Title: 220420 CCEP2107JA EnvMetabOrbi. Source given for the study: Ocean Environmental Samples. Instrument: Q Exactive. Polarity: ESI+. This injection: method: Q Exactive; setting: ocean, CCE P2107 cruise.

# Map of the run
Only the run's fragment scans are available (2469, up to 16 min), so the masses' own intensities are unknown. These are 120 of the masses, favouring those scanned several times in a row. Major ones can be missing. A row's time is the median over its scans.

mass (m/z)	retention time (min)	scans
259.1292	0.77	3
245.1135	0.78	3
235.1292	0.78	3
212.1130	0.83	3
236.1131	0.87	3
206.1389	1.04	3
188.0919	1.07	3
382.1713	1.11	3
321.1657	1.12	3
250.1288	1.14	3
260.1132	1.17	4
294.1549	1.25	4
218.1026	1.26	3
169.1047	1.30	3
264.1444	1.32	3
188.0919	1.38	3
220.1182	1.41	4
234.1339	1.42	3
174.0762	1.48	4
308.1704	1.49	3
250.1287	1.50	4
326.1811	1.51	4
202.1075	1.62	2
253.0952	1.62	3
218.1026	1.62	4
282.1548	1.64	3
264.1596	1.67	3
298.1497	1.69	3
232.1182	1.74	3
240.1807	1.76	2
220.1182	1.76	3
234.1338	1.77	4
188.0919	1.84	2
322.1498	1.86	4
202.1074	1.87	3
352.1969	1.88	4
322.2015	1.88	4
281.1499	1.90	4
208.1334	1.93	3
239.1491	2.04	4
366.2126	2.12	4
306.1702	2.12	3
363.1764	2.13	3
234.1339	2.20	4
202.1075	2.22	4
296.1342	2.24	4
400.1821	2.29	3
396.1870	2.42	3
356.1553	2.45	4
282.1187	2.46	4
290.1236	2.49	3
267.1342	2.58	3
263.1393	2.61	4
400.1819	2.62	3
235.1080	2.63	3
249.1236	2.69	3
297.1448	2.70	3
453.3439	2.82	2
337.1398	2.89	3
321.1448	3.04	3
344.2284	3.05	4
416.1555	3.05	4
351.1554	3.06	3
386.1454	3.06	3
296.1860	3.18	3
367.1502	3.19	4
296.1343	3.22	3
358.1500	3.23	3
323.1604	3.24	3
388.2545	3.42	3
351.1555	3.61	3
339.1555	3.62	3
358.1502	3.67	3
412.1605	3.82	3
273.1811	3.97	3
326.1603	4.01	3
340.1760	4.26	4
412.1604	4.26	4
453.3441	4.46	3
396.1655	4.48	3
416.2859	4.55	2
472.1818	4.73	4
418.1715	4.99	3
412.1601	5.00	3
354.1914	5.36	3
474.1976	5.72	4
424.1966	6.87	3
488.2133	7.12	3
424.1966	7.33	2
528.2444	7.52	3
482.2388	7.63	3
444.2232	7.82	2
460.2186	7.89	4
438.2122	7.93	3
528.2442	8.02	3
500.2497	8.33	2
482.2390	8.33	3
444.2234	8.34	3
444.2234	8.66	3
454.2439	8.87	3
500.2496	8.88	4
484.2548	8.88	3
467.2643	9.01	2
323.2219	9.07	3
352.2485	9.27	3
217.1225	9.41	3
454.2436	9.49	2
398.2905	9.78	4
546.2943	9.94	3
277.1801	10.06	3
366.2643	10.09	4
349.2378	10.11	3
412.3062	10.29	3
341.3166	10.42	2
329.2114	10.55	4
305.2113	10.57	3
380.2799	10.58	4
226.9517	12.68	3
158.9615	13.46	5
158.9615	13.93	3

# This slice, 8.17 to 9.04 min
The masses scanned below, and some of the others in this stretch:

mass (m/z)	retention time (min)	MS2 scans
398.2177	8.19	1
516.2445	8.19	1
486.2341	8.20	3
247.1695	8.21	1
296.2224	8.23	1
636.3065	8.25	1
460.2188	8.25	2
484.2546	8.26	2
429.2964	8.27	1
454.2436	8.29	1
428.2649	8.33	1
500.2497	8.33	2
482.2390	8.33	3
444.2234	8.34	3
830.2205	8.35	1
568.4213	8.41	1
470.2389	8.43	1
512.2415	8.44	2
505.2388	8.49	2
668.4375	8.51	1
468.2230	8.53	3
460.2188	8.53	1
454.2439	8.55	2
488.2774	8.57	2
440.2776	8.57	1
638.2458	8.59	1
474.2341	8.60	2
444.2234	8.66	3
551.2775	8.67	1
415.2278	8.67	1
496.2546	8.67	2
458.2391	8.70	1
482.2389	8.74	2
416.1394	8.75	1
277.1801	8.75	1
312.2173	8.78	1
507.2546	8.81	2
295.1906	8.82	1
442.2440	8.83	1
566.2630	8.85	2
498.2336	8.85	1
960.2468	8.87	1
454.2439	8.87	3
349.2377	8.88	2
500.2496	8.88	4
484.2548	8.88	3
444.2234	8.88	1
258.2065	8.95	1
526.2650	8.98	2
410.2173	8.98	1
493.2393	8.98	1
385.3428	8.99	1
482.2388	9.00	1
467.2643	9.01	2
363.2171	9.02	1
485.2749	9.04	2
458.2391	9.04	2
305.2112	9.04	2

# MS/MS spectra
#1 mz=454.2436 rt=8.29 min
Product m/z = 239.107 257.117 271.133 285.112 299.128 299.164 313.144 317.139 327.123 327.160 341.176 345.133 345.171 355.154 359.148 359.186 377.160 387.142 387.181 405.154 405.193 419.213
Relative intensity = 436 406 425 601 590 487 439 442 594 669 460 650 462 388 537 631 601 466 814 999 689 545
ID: Likely formula C23H32O8 ([M+NH4]+, ion C23H36NO8+).

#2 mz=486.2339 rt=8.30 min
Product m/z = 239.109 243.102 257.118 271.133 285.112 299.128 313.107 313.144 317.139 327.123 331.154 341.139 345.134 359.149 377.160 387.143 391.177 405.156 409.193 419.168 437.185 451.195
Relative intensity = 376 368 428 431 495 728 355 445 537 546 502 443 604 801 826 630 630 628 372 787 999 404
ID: Likely formula C23H32O10 ([M+NH4]+, ion C23H36NO10+).

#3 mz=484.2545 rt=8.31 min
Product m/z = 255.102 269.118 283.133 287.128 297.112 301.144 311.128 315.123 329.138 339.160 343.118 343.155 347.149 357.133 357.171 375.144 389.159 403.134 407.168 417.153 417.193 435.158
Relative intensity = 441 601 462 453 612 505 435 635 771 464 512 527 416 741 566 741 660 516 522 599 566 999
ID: Tentative composition C24H38NO9+. This ion alone may not settle the call. Much of the strong signal is not assigned to this ion.

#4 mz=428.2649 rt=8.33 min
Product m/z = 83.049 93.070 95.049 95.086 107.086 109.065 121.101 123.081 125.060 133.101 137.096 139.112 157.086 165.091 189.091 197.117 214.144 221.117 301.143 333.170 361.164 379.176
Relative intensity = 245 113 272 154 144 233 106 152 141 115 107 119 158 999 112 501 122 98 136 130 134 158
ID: Likely formula C22H37NO7 ([M+H]+, ion C22H38NO7+).
Fragment ions: 83.049 C5H7O+; 93.070 C7H9+; 95.049 C6H7O+; 95.086 C7H11+; 107.086 C8H11+; 109.065 C7H9O+; 121.101 C9H13+; 123.081 C8H11O+; 125.060 C7H9O2+; 133.101 C10H13+; 137.096 C9H13O+; 139.112 C9H15O+; 157.086 C8H13O3+; 165.091 C10H13O2+; 189.091 C12H13O2+; 197.117 C11H17O3+; 214.144 C11H20NO3+; 221.117 C13H17O3+; 333.170 C19H25O5+

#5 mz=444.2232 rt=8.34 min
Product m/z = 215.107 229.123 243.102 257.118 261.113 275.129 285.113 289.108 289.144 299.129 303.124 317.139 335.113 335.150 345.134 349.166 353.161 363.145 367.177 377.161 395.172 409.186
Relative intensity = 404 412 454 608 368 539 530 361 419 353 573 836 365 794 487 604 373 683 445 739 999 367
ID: Likely formula C21H30O9 ([M+NH4]+, ion C21H34NO9+).
Fragment ions: 215.107 C14H15O2+; 229.123 C15H17O2+; 243.102 C15H15O3+; 299.129 C18H19O4+; 317.139 C18H21O5+; 345.134 C19H21O6+; 349.166 C19H25O6+; 353.161 C18H25O7+ (loss of C3H9NO2); 363.145 C19H23O7+; 367.177 C19H27O7+ (loss of C2H7NO2); 377.161 C20H25O7+; 409.186 C21H29O8+ (loss of H2O + NH3)

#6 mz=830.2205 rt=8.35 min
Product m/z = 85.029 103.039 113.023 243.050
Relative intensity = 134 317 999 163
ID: Fragments with one fitting formula: 113.023 C5H5O3+, 103.039 C4H7O3+, 85.029 C4H5O2+.

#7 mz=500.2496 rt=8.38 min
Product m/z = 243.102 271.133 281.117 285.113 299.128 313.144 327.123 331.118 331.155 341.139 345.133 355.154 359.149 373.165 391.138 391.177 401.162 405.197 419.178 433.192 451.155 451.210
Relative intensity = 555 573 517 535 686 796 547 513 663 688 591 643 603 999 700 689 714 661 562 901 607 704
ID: Tentative composition C24H38NO10+. Much of the strong signal is not assigned to this ion.

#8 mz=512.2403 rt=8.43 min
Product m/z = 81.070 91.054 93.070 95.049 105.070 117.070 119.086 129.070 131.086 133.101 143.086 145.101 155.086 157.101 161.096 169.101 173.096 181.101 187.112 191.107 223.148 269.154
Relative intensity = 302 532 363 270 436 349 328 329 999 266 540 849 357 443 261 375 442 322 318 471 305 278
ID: Candidate ion formulas, none certain: C25H39NO8P+, score 0.12; C28H38N3O2S2+, score 0.08. Fragments with one fitting formula: 169.101 C13H13+, 157.101 C12H13+, 155.086 C12H11+, 145.101 C11H13+, 143.086 C11H11+, 133.101 C10H13+, 131.086 C10H11+, 129.070 C10H9+, 119.086 C9H11+, 117.070 C9H9+, 105.070 C8H9+, 95.049 C6H7O+, 93.070 C7H9+, 91.054 C7H7+, 81.070 C6H9+.

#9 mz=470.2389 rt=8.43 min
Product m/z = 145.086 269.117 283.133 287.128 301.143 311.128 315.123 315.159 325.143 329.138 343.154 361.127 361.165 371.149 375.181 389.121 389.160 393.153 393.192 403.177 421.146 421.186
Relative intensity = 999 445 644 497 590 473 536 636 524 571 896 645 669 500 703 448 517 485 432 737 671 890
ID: Likely formula C23H32O9 ([M+NH4]+, ion C23H36NO9+).

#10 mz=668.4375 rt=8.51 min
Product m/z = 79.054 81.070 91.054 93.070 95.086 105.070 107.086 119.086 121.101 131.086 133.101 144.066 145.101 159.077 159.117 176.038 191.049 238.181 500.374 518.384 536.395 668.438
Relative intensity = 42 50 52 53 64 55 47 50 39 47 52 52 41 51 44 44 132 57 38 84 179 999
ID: Tentative composition C36H62NO10+.
Fragment ions: 79.054 C6H7+; 81.070 C6H9+; 91.054 C7H7+; 93.070 C7H9+; 95.086 C7H11+; 105.070 C8H9+; 107.086 C8H11+; 119.086 C9H11+; 121.101 C9H13+; 131.086 C10H11+; 133.101 C10H13+; 144.066 C6H10NO3+; 145.101 C11H13+; 159.117 C12H15+; 238.181 C14H24NO2+; 500.374 C31H50NO4+; 518.384 C31H52NO5+; 536.395 C31H54NO6+; 668.438 C36H62NO10+ precursor

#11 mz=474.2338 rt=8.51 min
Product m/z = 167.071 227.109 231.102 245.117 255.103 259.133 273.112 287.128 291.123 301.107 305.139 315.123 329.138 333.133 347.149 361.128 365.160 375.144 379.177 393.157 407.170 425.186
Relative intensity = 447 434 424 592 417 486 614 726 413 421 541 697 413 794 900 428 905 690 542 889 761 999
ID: Tentative composition C22H36NO10+.
Fragment ions: 167.071 C9H11O3+; 231.102 C14H15O3+; 245.117 C15H17O3+; 255.103 C16H15O3+; 259.133 C16H19O3+; 329.138 C19H21O5+; 347.149 C19H23O6+; 361.128 C19H21O7+; 365.160 C19H25O7+; 375.144 C20H23O7+; 407.170 C21H27O8+

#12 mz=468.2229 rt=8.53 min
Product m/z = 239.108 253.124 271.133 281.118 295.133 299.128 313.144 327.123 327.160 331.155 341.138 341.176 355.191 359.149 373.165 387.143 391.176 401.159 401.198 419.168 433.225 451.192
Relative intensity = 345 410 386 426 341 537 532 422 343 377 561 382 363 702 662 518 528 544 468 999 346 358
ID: Likely formula C23H30O9 ([M+NH4]+, ion C23H34NO9+).
Fragment ions: 271.133 C17H19O3+; 327.160 C20H23O4+; 331.155 C19H23O5+; 341.138 C20H21O5+; 341.176 C21H25O4+; 355.191 C22H27O4+; 359.149 C20H23O6+; 373.165 C21H25O6+; 391.176 C21H27O7+ (loss of C2H7NO2)

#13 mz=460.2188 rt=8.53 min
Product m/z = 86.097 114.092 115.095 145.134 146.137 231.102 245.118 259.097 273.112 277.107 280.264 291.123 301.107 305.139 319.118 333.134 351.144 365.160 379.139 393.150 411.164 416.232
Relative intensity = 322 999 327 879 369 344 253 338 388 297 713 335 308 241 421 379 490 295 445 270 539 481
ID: Fragments with one fitting formula: 145.134 C7H17N2O+, 114.092 C6H12NO+, 86.097 C5H12N+.

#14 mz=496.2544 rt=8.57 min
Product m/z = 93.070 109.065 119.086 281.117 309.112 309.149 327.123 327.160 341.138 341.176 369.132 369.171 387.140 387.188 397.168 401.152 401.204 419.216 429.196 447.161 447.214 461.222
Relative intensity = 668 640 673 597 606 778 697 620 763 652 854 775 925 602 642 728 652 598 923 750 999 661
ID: Tentative composition C25H38NO9+. A better scan would help confirm this. Much of the strong signal is not assigned to this ion.

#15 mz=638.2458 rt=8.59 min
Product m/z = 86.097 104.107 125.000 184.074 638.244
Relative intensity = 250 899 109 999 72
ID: Fragments with one fitting formula: 104.107 C5H14NO+, 86.097 C5H12N+.

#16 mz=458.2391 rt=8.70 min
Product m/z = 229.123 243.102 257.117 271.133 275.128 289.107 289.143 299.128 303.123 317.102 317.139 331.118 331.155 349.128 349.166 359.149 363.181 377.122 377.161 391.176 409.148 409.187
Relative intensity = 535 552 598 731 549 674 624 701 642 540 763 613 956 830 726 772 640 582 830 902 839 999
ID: Likely calcium adduct ion: CaC17H39N4O6Na+.

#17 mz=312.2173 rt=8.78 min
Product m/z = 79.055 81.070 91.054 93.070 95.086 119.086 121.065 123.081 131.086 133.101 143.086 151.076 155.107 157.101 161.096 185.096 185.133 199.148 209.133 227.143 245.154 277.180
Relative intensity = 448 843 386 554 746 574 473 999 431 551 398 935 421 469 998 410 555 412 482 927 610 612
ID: Tentative composition C17H30NO4+.
Fragment ions: 79.055 C6H7+; 81.070 C6H9+; 91.054 C7H7+; 93.070 C7H9+; 95.086 C7H11+; 119.086 C9H11+; 121.065 C8H9O+; 123.081 C8H11O+; 131.086 C10H11+; 133.101 C10H13+; 143.086 C11H11+; 151.076 C9H11O2+; 155.107 C9H15O2+; 157.101 C12H13+; 161.096 C11H13O+; 185.133 C14H17+; 199.148 C15H19+; 209.133 C16H17+; 227.143 C16H19O+; 245.154 C16H21O2+; 277.180 C17H25O3+ (loss of H2O + NH3)

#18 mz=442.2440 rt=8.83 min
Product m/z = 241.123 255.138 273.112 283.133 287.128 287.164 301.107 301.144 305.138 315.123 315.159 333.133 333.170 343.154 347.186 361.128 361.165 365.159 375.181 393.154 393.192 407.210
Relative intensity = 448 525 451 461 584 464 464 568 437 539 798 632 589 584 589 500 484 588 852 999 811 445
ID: Likely formula C22H32O8 ([M+NH4]+, ion C22H36NO8+).

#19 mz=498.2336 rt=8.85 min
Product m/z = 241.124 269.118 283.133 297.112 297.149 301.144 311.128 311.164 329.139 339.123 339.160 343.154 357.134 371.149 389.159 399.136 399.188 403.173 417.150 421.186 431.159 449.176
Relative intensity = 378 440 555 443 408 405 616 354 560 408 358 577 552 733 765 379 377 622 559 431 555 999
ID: Tentative composition C24H36NO10+.

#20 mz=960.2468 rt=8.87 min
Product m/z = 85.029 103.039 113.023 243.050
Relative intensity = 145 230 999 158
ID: Tentative composition C36H50NO29+.
Fragment ions: 85.029 C4H5O2+; 103.039 C4H7O3+; 113.023 C5H5O3+; 243.050 C10H11O7+

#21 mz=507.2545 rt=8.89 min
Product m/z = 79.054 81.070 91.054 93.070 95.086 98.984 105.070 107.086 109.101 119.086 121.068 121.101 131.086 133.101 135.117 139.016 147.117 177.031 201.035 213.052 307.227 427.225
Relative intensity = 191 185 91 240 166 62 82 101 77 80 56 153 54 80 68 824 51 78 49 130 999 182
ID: Fragments with one fitting formula: 147.117 C11H15+, 135.117 C10H15+, 133.101 C10H13+, 131.086 C10H11+, 121.101 C9H13+, 119.086 C9H11+, 109.101 C8H13+, 107.086 C8H11+, 105.070 C8H9+, 95.086 C7H11+, 93.070 C7H9+, 91.054 C7H7+, 81.070 C6H9+, 79.054 C6H7+.

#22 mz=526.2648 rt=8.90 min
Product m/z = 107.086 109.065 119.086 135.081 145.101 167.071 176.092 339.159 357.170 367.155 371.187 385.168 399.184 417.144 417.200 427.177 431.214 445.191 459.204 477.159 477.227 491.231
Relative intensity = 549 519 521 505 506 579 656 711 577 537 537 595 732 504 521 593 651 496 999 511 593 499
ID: Composition C26H40NO10+; not identified further.
Fragment ions: 107.086 C8H11+; 109.065 C7H9O+; 119.086 C9H11+; 135.081 C9H11O+; 145.101 C11H13+; 167.071 C9H11O3+; 176.092 C7H14NO4+; 417.200 C19H31NO9+•; 427.177 C24H27O7+

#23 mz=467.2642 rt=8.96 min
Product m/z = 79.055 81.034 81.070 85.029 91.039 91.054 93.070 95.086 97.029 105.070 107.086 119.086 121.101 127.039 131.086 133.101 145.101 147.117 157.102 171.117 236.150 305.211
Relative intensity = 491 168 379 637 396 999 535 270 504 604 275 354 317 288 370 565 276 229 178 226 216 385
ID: Probably MGMG 16:4, C25H40O9, as [M+H-H2O]+.
Fragment ions: 79.055 C6H7+; 81.034 C5H5O+; 81.070 C6H9+; 85.029 C4H5O2+; 91.039 C3H7O3+; 91.054 C7H7+; 93.070 C7H9+; 95.086 C7H11+; 97.029 C5H5O2+; 105.070 C8H9+; 107.086 C8H11+; 119.086 C9H11+; 121.101 C9H13+; 127.039 C6H7O3+; 131.086 C10H11+; 133.101 C10H13+; 145.101 C11H13+; 147.117 C11H15+; 157.102 C12H13+; 171.117 C13H15+; 305.211 C19H29O3+

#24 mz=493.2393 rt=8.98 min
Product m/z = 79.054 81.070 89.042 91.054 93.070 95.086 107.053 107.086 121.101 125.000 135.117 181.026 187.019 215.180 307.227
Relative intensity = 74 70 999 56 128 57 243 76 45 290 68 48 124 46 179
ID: Fragments with one fitting formula: 135.117 C10H15+, 107.086 C8H11+, 95.086 C7H11+, 93.070 C7H9+, 91.054 C7H7+, 81.070 C6H9+, 79.054 C6H7+.

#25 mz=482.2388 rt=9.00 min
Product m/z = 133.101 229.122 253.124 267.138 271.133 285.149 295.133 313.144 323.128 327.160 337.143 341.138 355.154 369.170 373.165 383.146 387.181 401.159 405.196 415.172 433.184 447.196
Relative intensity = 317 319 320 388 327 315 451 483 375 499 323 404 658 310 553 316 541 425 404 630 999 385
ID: Likely formula C24H32O9 ([M+NH4]+, ion C24H36NO9+).
Fragment ions: 133.101 C10H13+; 229.122 C15H17O2+; 271.133 C17H19O3+; 285.149 C18H21O3+; 337.143 C21H21O4+; 355.154 C21H23O5+; 369.170 C22H25O5+; 373.165 C21H25O6+; 387.181 C22H27O6+; 401.159 C22H25O7+

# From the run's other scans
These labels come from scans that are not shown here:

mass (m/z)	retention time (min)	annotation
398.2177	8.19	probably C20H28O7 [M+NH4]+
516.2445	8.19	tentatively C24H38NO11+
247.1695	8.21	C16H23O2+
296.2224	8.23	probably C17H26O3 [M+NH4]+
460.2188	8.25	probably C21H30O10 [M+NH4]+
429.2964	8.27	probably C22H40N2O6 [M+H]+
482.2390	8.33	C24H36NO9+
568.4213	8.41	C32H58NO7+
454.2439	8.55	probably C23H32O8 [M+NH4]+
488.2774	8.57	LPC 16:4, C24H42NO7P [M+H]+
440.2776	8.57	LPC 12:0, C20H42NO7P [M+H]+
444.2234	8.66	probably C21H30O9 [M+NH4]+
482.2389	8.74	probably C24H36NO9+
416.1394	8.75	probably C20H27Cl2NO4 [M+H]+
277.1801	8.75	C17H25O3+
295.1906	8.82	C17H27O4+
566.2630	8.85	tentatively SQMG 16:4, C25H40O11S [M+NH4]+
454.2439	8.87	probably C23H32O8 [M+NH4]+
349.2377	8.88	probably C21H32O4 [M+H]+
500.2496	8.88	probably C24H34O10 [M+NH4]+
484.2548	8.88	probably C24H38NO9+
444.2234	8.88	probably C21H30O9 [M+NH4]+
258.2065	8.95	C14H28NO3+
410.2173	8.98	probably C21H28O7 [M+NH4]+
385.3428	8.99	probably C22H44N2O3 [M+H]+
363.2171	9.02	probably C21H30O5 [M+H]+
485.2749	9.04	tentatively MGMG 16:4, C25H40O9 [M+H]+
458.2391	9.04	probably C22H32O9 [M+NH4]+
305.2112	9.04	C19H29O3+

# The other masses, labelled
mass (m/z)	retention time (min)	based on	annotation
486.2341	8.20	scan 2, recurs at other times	probably C23H32O10 [M+NH4]+ (perhaps background, or a peak's tail)
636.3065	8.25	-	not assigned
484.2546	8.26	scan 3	tentatively C24H38NO9+ (the spectrum may be mixed)
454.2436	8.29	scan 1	probably C23H32O8 [M+NH4]+
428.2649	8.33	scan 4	probably C22H37NO7 [M+H]+
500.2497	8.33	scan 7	tentatively C24H38NO10+ (the spectrum may be mixed)
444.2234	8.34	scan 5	probably C21H30O9 [M+NH4]+
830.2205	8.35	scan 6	not assigned
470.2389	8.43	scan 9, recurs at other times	probably C23H32O9 [M+NH4]+ (perhaps background, or a peak's tail)
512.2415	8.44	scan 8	not assigned
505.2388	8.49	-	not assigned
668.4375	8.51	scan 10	tentatively C36H62NO10+
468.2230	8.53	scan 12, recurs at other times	probably C23H30O9 [M+NH4]+ (perhaps background, or a peak's tail)
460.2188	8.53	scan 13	not assigned
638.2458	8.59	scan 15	not assigned
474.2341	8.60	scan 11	tentatively C22H36NO10+
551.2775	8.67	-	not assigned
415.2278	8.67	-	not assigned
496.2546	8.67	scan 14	tentatively C25H38NO9+ (the spectrum may be mixed)
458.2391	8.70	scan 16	probably a calcium adduct ion
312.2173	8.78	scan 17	tentatively C17H30NO4+
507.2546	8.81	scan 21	not assigned
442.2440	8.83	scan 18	probably C22H32O8 [M+NH4]+
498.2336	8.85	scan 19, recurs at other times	tentatively C24H36NO10+ (perhaps background, or a peak's tail)
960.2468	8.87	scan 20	tentatively C36H50NO29+
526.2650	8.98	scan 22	C26H40NO10+
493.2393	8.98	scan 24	not assigned
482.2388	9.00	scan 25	probably C24H32O9 [M+NH4]+
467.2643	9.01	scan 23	likely MGMG 16:4, C25H40O9 [M+H-H2O]+